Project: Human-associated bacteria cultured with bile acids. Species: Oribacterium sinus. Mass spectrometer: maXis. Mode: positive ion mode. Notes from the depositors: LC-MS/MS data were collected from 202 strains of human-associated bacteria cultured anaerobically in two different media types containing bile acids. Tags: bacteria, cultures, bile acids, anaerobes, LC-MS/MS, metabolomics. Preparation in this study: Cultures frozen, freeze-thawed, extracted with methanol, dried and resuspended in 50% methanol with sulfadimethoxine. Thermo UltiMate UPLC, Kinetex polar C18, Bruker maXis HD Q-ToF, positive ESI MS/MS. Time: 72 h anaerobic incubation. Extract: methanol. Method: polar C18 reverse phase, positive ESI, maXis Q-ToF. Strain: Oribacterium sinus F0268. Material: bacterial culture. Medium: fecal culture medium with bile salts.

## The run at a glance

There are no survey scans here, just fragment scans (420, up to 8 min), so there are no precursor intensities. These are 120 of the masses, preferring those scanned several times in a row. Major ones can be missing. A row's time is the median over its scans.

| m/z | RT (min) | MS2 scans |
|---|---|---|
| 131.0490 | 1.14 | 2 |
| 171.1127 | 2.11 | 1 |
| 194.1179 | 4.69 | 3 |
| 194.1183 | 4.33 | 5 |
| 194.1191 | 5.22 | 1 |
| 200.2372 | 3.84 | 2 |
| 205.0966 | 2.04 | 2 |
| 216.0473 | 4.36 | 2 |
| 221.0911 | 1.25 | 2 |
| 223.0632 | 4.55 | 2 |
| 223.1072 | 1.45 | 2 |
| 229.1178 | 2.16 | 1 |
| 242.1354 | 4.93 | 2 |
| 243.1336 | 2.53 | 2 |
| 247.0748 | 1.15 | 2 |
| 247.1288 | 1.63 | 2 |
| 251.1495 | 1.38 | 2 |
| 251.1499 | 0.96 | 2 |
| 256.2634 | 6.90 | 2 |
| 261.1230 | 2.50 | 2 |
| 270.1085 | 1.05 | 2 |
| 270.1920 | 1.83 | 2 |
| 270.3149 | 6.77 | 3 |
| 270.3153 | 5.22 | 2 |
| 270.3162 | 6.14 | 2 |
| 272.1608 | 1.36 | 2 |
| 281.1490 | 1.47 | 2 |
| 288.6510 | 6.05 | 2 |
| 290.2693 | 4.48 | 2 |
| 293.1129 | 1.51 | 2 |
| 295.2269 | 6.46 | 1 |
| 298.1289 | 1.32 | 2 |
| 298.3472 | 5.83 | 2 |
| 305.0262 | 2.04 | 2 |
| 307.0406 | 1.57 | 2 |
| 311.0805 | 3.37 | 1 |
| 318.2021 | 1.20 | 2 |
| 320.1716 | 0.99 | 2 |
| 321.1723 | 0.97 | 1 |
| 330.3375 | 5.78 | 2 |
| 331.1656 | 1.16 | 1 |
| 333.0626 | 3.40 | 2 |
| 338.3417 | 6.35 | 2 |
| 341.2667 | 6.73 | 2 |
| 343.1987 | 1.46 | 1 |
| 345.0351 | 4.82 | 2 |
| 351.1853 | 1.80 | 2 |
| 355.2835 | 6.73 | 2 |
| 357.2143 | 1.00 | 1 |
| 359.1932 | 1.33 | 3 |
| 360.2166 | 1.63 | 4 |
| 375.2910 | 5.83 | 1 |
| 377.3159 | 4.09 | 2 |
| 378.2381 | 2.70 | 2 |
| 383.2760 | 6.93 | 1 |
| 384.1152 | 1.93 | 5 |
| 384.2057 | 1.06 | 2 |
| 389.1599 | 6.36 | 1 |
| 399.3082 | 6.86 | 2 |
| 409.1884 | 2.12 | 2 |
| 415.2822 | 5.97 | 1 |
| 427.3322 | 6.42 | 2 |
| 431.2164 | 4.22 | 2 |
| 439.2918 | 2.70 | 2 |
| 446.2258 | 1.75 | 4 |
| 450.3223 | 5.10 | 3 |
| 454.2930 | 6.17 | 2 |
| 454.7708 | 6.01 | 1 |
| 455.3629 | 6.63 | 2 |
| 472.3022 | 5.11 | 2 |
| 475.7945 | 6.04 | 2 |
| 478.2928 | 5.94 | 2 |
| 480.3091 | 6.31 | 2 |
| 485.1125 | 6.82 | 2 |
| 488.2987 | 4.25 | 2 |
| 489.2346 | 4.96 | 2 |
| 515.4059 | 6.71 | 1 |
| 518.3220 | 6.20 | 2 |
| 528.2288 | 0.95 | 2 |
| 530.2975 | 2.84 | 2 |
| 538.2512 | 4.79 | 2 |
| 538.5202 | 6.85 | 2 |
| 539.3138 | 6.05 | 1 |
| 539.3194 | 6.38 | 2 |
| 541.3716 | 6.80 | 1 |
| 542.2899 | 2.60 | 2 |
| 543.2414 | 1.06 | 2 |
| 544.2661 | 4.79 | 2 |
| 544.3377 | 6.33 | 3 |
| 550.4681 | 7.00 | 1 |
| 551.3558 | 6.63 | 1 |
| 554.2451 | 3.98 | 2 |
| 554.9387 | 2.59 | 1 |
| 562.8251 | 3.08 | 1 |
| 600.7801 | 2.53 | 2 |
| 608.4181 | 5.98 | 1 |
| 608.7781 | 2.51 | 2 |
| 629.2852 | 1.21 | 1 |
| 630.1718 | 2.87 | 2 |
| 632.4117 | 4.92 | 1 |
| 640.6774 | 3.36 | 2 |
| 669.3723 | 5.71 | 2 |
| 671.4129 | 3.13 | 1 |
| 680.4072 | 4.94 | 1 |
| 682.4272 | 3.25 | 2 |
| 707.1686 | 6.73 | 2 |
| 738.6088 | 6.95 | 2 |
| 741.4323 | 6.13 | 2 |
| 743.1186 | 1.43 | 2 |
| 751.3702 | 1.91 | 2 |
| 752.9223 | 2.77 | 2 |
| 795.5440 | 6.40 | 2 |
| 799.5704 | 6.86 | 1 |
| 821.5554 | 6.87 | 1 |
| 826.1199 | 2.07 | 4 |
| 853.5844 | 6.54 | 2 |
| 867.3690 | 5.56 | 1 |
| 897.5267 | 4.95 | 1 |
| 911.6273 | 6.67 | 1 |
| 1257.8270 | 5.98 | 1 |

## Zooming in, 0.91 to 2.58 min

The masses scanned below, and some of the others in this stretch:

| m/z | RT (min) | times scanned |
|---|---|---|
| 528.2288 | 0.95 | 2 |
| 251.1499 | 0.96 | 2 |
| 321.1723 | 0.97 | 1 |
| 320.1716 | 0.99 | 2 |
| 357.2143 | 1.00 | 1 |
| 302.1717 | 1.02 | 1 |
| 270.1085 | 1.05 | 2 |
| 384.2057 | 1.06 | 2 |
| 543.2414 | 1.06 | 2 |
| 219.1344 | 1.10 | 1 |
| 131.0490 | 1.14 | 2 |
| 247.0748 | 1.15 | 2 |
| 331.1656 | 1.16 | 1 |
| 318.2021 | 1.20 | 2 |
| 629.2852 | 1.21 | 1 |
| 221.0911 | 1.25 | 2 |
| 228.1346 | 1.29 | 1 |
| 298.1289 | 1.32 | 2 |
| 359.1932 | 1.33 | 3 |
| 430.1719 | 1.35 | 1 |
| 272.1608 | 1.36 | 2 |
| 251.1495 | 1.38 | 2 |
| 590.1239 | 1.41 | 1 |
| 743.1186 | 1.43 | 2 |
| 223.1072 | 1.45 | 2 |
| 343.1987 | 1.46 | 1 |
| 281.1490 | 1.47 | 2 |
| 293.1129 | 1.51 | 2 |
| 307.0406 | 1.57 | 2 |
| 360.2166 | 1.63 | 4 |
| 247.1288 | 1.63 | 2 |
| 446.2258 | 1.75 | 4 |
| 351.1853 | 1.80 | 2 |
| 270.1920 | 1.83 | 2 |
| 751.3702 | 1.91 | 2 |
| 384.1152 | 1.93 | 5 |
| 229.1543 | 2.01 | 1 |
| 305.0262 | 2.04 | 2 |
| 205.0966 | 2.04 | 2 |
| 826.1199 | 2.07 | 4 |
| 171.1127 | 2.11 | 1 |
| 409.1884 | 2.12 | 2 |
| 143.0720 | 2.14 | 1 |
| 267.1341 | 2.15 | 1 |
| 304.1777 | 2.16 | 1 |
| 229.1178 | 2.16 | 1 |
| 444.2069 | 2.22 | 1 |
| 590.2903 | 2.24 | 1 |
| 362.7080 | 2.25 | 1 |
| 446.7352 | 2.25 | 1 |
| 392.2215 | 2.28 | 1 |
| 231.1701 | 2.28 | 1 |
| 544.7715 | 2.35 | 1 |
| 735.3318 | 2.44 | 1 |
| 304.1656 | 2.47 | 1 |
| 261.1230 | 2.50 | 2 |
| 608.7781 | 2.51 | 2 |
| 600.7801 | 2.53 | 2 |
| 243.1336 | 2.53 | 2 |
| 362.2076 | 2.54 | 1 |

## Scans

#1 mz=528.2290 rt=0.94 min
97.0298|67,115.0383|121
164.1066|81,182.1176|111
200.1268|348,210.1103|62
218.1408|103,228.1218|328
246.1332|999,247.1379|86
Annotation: Composition C21H38NO14+; not identified further. Estimated probability 0.97.
Annotated peaks: 115.0383 C5H7O3+ | 164.1066 C10H14NO+ | 182.1176 C10H16NO2+ | 200.1268 C10H18NO3+ | 228.1218 C11H18NO4+ | 246.1332 C11H20NO5+

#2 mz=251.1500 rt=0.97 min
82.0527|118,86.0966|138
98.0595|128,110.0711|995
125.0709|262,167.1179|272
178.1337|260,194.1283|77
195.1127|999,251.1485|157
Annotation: Likely formula C12H18N4O2 ([M+H]+, ion C12H19N4O2+). Estimated probability 0.84.
Structure candidates for C12H18N4O2 [M+H]+, most likely first: 37% Cyclo(histidyl-leucyl), CC(C)CC1NC(=O)C(Cc2cnc[nH]2)NC1=O | 63% none of these
Annotated peaks: 86.0966 C5H12N+ | 98.0595 C5H8NO+ | 110.0711 C5H8N3+ | 125.0709 C6H9N2O+ | 167.1179 C9H15N2O+ (loss of C3H4N2O) | 178.1337 C10H16N3+ (loss of C2H3NO2) | 194.1283 C10H16N3O+ (loss of C2H3NO) | 195.1127 C10H15N2O2+ (loss of C2H4N2) | 251.1485 precursor

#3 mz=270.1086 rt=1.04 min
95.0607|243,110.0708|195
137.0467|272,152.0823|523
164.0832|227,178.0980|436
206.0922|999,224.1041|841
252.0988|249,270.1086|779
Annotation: Composition C11H16N3O5+; not identified further. Estimated probability 0.99. Class: Carboxylic acids and derivatives.
Annotated peaks: 95.0607 C5H7N2+ | 110.0708 C5H8N3+ | 137.0467 C7H7NO2+• | 152.0823 C7H10N3O+ | 164.0832 C10H12O2+• | 178.0980 C9H12N3O+ (loss of C2H4O4) | 206.0922 C10H12N3O2+ (loss of CH2O2 + H2O) | 252.0988 C11H14N3O4+ (loss of H2O) | 270.1086 precursor

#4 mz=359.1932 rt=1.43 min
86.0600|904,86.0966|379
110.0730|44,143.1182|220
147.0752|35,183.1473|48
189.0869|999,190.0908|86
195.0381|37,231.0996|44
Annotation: Likely formula C15H26N4O6 ([M+H]+, ion C15H27N4O6+). Estimated probability 0.95. Class: Carboxylic acids and derivatives.
Structure candidates for C15H26N4O6 [M+H]+, most likely first: 10% CC(C)CC(NC(=O)CN)C(=O)N1CC(O)CC1C(=O)NCC(=O)O (in silico) | 4% CCC(C)C(NC(=O)CN)C(=O)N1CC(O)CC1C(=O)NCC(=O)O (in silico) | 86% none of these
Annotated peaks: 86.0600 C4H8NO+ | 86.0966 C5H12N+ | 143.1182 C7H15N2O+ | 189.0869 C7H13N2O4+

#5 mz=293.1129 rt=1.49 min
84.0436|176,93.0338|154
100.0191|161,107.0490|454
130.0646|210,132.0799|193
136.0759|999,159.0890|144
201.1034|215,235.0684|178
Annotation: Composition C14H17N2O5+; not identified further. Estimated probability 0.90.
Annotated peaks: 84.0436 C4H6NO+ | 93.0338 C6H5O+ | 107.0490 C7H7O+ | 130.0646 C9H8N+ | 132.0799 C9H10N+ | 136.0759 C8H10NO+

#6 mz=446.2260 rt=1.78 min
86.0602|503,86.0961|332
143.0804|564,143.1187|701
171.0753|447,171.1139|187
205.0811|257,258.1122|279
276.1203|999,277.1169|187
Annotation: Likely formula C18H31N5O8 ([M+H]+, ion C18H32N5O8+). Estimated probability 0.91.
Structure candidates for C18H31N5O8 [M+H]+, most likely first: 7% CC(C)CC(NC(=O)CN)C(=O)N1CC(O)CC1C(=O)NCC(=O)NC(CO)C(=O)O (in silico) | 4% CCC(C)C(NC(=O)CN)C(=O)N1CC(O)CC1C(=O)NCC(=O)NC(CO)C(=O)O (in silico) | 89% none of these
Annotated peaks: 86.0602 C4H8NO+ | 86.0961 C5H12N+ | 171.0753 C7H11N2O3+ | 205.0811 C7H13N2O5+ | 258.1122 C15H16NO3+

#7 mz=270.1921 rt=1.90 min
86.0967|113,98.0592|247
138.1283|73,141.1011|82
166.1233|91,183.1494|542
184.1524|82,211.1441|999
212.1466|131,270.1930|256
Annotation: Likely formula C12H23N5O2 ([M+H]+, ion C12H24N5O2+). Estimated probability 0.97. Class: Carboxylic acids and derivatives.
Structure candidates for C12H23N5O2 [M+H]+, most likely first: 44% cyclo(L-Leu-Arg), CC(C)CC1NC(=O)C(CCCNC(=N)N)NC1=O | 7% CCC(C)C1NC(=O)C(CCCNC(=N)N)NC1=O (in silico) | 49% none of these
Annotated peaks: 86.0967 C5H12N+ | 98.0592 C5H8NO+ | 138.1283 C9H16N+ | 141.1011 C7H13N2O+ | 166.1233 C10H16NO+ | 183.1494 C10H19N2O+ (loss of C2H5N3O) | 211.1441 C11H19N2O2+ (loss of CH5N3) | 270.1930 precursor

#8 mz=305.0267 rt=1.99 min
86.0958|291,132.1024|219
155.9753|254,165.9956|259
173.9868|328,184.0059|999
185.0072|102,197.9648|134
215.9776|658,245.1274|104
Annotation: Likely formula C10H12N2O5S2 ([M+H]+, ion C10H13N2O5S2+). Estimated probability 0.93. Class: Carboxylic acids and derivatives.
Structure candidates for C10H12N2O5S2 [M+H]+, most likely first: 22% NC(CSCCC(=O)c1nc(C(=O)O)cs1)C(=O)O (in silico) | 78% none of these
Annotated peaks: 165.9956 C7H4NO2S+ | 184.0059 C7H6NO3S+ | 215.9776 C7H6NO3S2+ (loss of C3H7NO2)

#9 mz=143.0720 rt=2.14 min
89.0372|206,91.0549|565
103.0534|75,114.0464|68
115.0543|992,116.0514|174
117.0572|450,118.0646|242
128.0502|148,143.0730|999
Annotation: Small ions: 128.0502 C9H6N+, 115.0543 C9H7+, 103.0534 C8H7+, 91.0549 C7H7+. No formula scored well. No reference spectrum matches.

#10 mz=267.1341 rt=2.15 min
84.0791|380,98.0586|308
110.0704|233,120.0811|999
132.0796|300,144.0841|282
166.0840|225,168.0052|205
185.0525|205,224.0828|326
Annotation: Likely formula C13H18N2O4 ([M+H]+, ion C13H19N2O4+).

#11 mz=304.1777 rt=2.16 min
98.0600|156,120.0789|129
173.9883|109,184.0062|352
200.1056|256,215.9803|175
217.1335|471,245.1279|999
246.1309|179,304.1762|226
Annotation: Likely formula C15H21N5O2 ([M+H]+, ion C15H22N5O2+). Estimated probability 0.74.
Structure candidates for C15H21N5O2 [M+H]+, most likely first: 48% N=C(N)NCCCC1NC(=O)C(Cc2ccccc2)NC1=O | 52% none of these
Annotated peaks: 98.0600 C5H8NO+ | 217.1335 C13H17N2O+ (loss of C2H5N3O) | 245.1279 C14H17N2O2+ (loss of CH5N3) | 304.1762 precursor

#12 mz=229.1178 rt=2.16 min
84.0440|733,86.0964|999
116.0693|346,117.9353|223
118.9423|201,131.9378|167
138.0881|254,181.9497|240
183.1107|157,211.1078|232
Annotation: Tentative composition C10H17N2O4+.

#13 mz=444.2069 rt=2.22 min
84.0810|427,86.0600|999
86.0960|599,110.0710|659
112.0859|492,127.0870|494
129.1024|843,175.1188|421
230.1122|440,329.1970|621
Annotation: Small ions: 129.1024 C6H13N2O+, 127.0870 C6H11N2O+, 112.0859 C5H10N3+, 86.0960 C5H12N+, 86.0600 C4H8NO+, 84.0810 C5H10N+. Formula candidates: C22H30N5O3S+, score 0.12. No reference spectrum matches.

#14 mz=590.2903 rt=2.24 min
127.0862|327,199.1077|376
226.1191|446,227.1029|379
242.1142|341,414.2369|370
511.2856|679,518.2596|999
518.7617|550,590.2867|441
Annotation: No formula scored well. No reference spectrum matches.

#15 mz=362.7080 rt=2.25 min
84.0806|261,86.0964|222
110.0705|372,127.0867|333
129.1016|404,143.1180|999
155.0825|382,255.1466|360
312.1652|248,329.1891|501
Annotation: Small ions: 143.1180 C7H15N2O+, 127.0867 C6H11N2O+, 110.0705 C5H8N3+, 86.0964 C5H12N+, 84.0806 C5H10N+. No formula scored well. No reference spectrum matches.

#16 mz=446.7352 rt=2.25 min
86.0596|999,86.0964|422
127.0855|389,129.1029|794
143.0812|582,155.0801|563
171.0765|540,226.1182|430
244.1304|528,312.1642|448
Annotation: Small ions: 143.0812 C6H11N2O2+, 129.1029 C6H13N2O+, 86.0964 C5H12N+, 86.0596 C4H8NO+. No formula scored well. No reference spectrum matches.

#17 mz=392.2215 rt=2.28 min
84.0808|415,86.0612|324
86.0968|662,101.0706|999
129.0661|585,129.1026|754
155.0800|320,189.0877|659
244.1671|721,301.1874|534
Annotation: Small ions: 129.1026 C6H13N2O+, 101.0706 C4H9N2O+, 86.0968 C5H12N+, 84.0808 C5H10N+. Formula candidates: C17H34N3O5S+, score 0.12. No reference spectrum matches.

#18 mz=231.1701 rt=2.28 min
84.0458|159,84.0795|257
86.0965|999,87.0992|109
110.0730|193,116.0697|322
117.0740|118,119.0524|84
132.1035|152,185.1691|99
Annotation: Likely formula C11H22N2O3 ([M+H]+, ion C11H23N2O3+). Estimated probability 0.82. Class: Carboxylic acids and derivatives.
Annotated peaks: 86.0965 C5H12N+ | 116.0697 C5H10NO2+

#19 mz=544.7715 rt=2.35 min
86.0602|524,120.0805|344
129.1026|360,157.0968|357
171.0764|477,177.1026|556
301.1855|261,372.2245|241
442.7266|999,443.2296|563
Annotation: Small ions: 129.1026 C6H13N2O+, 120.0805 C8H10N+, 86.0602 C4H8NO+. No formula scored well. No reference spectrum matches.

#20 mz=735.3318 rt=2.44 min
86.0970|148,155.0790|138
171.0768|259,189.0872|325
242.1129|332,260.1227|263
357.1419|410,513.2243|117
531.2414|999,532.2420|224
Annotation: Small ions: 86.0970 C5H12N+. No formula scored well. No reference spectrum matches.

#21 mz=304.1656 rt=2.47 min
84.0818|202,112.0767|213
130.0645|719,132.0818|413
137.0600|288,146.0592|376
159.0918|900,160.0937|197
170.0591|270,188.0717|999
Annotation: Likely formula C16H21N3O3 ([M+H]+, ion C16H22N3O3+). Estimated probability 0.95. Class: Carboxylic acids and derivatives.
Structure candidates for C16H21N3O3 [M+H]+, most likely first: 14% Val-trp, CC(C)C(N)C(=O)NC(Cc1c[nH]c2ccccc12)C(=O)O | 10% tryptophylvaline, CC(C)C(NC(=O)C(N)Cc1c[nH]c2ccccc12)C(=O)O | 76% none of these
Annotated peaks: 130.0645 C9H8N+ | 137.0600 C8H9O2+ | 146.0592 C9H8NO+ | 159.0918 C10H11N2+ | 170.0591 C11H8NO+

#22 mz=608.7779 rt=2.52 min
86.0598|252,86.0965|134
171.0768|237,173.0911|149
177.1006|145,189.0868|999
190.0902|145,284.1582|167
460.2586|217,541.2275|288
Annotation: Small ions: 173.0911 C7H13N2O3+, 86.0965 C5H12N+, 86.0598 C4H8NO+. No formula scored well. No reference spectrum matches.

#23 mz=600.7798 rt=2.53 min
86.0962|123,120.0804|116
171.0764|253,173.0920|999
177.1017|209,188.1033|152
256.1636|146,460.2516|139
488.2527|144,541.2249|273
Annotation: Small ions: 120.0804 C8H10N+, 86.0962 C5H12N+. No formula scored well. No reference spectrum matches.

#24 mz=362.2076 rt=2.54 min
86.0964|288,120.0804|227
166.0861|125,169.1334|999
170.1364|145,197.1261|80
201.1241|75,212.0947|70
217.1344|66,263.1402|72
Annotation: Likely formula C19H27N3O4 ([M+H]+, ion C19H28N3O4+). Estimated probability 0.86.
Annotated peaks: 86.0964 C5H12N+ | 120.0804 C8H10N+ | 166.0861 C9H12NO2+ | 169.1334 C9H17N2O+ | 201.1241 C9H17N2O3+ | 217.1344 C13H17N2O+ | 263.1402 C14H19N2O3+ (loss of C5H9NO)

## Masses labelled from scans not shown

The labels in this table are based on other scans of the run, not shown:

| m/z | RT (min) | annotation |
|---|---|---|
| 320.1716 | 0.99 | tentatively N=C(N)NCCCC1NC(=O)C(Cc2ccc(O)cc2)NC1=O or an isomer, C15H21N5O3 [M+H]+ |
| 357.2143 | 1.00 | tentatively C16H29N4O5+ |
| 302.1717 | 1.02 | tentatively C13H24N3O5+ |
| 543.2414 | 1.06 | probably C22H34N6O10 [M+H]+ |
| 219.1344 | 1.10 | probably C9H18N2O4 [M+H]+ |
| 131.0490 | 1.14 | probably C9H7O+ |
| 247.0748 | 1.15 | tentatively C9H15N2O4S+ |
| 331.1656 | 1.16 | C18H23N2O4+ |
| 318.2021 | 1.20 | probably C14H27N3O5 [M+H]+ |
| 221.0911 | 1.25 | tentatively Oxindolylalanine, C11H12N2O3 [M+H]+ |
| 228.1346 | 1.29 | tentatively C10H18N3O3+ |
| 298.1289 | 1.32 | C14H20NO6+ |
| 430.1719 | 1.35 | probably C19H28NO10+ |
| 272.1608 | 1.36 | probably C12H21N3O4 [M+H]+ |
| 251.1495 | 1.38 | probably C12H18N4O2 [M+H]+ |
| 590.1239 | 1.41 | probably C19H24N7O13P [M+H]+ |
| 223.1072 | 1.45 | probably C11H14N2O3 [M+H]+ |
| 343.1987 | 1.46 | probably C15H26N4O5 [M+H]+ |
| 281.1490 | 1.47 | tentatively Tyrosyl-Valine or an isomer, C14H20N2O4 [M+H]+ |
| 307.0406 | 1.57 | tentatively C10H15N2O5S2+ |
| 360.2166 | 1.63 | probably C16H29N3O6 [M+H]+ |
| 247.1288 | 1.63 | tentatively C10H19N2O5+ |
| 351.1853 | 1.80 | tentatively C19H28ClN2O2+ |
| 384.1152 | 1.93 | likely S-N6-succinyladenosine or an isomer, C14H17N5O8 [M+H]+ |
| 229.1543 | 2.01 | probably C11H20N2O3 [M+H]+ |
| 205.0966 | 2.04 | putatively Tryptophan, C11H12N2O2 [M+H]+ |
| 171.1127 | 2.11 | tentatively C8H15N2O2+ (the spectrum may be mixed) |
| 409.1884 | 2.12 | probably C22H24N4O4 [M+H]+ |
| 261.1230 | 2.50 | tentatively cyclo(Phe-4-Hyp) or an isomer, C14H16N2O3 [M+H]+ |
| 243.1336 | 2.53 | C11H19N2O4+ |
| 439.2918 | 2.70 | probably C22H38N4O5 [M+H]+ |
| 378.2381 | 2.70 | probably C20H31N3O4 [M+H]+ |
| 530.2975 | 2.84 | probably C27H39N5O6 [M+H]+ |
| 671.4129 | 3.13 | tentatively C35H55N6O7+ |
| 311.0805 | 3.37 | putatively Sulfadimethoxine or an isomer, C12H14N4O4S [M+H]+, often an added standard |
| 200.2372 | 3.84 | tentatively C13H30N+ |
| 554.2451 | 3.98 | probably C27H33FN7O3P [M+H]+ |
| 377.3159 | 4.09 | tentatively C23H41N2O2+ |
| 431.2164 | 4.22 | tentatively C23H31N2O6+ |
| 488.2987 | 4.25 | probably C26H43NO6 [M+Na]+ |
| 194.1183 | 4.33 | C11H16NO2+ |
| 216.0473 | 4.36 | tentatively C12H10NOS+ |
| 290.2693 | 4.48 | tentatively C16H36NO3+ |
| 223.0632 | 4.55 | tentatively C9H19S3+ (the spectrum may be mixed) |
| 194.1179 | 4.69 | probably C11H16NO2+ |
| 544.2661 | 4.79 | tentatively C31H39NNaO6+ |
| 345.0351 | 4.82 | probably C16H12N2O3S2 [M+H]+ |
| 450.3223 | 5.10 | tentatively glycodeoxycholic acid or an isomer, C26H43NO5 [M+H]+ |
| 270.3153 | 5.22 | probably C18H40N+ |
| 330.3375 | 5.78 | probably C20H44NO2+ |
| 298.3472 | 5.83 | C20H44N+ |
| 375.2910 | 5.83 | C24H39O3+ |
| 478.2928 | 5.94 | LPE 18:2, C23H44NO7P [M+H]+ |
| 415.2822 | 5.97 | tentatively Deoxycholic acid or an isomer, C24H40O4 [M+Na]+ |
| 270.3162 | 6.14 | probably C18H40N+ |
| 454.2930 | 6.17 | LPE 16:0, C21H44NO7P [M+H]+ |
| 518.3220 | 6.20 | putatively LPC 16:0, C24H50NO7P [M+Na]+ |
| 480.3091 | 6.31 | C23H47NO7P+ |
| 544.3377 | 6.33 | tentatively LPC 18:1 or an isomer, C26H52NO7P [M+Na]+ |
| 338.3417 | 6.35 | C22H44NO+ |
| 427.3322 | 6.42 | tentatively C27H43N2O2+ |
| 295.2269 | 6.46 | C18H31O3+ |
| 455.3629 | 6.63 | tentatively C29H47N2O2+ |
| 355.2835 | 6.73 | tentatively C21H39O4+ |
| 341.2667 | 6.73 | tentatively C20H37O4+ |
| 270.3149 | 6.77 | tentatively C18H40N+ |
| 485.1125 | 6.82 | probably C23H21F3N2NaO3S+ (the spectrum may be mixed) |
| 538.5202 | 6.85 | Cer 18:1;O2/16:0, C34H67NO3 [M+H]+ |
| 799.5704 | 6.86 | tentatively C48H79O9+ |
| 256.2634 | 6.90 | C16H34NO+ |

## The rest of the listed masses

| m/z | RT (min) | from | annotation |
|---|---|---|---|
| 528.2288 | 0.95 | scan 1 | C21H38NO14+ |
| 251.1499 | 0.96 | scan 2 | probably C12H18N4O2 [M+H]+ |
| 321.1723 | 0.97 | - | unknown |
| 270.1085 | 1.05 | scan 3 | C11H16N3O5+ |
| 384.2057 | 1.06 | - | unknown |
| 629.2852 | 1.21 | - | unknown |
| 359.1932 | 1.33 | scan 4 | probably C15H26N4O6 [M+H]+ |
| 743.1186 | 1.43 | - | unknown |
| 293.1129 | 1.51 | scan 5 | C14H17N2O5+ |
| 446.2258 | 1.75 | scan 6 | probably C18H31N5O8 [M+H]+ |
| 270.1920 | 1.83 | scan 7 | probably C12H23N5O2 [M+H]+ |
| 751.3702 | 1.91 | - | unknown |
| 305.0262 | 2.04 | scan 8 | probably C10H12N2O5S2 [M+H]+ |
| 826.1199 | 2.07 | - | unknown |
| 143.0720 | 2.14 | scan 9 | unknown |
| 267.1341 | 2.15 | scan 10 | probably C13H18N2O4 [M+H]+ |
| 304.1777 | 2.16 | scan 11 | probably C15H21N5O2 [M+H]+ |
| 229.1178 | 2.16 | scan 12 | tentatively C10H17N2O4+ |
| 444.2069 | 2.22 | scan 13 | unknown |
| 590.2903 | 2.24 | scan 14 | unknown |
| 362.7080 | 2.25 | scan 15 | unknown |
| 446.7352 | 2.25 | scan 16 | unknown |
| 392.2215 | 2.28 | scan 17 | unknown |
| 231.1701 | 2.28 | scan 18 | probably C11H22N2O3 [M+H]+ |
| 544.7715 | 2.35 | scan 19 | unknown |
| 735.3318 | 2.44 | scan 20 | unknown |
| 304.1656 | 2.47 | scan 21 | probably C16H21N3O3 [M+H]+ |
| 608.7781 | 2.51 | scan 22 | unknown |
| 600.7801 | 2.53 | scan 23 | unknown |
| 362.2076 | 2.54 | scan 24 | probably C19H27N3O4 [M+H]+ |
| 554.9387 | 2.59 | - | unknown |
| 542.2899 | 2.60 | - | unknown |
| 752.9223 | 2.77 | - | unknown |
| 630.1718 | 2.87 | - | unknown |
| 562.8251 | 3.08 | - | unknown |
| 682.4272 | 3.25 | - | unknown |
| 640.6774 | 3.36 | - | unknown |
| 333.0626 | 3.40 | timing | probably [M+Na]+ of the molecule that gives 311.0805 (putatively Sulfadimethoxine or an isomer), often an added standard |
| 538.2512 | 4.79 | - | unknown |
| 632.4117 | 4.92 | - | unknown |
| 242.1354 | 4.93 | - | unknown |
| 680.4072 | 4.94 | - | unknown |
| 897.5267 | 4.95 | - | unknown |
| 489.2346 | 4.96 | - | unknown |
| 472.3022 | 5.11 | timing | probably [M+Na]+ of the molecule that gives 450.3223 (tentatively glycodeoxycholic acid or an isomer) |
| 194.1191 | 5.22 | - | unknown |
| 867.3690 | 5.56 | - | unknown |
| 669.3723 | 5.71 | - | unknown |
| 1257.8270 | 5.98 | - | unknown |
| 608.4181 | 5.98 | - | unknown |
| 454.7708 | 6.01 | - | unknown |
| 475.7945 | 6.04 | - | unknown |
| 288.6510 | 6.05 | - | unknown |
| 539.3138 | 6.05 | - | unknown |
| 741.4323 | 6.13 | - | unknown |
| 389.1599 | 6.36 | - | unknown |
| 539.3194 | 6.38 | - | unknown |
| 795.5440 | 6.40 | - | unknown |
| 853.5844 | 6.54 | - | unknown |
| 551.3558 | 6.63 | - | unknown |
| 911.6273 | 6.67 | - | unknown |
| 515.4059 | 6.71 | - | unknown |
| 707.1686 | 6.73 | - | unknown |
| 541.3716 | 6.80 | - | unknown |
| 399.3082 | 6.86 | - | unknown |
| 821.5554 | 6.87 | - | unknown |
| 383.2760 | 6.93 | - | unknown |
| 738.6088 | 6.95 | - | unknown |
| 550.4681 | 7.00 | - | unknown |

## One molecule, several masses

- At 3.37 min, 2 masses probably come from one molecule, putatively Sulfadimethoxine or an isomer (C12H14N4O4S), often an added standard: 311.0805 [M+H]+ and 333.0626 [M+Na]+.
- At 5.10 min, 2 masses probably come from one molecule, tentatively glycodeoxycholic acid or an isomer (C26H43NO5): 450.3223 [M+H]+ and 472.3022 [M+Na]+.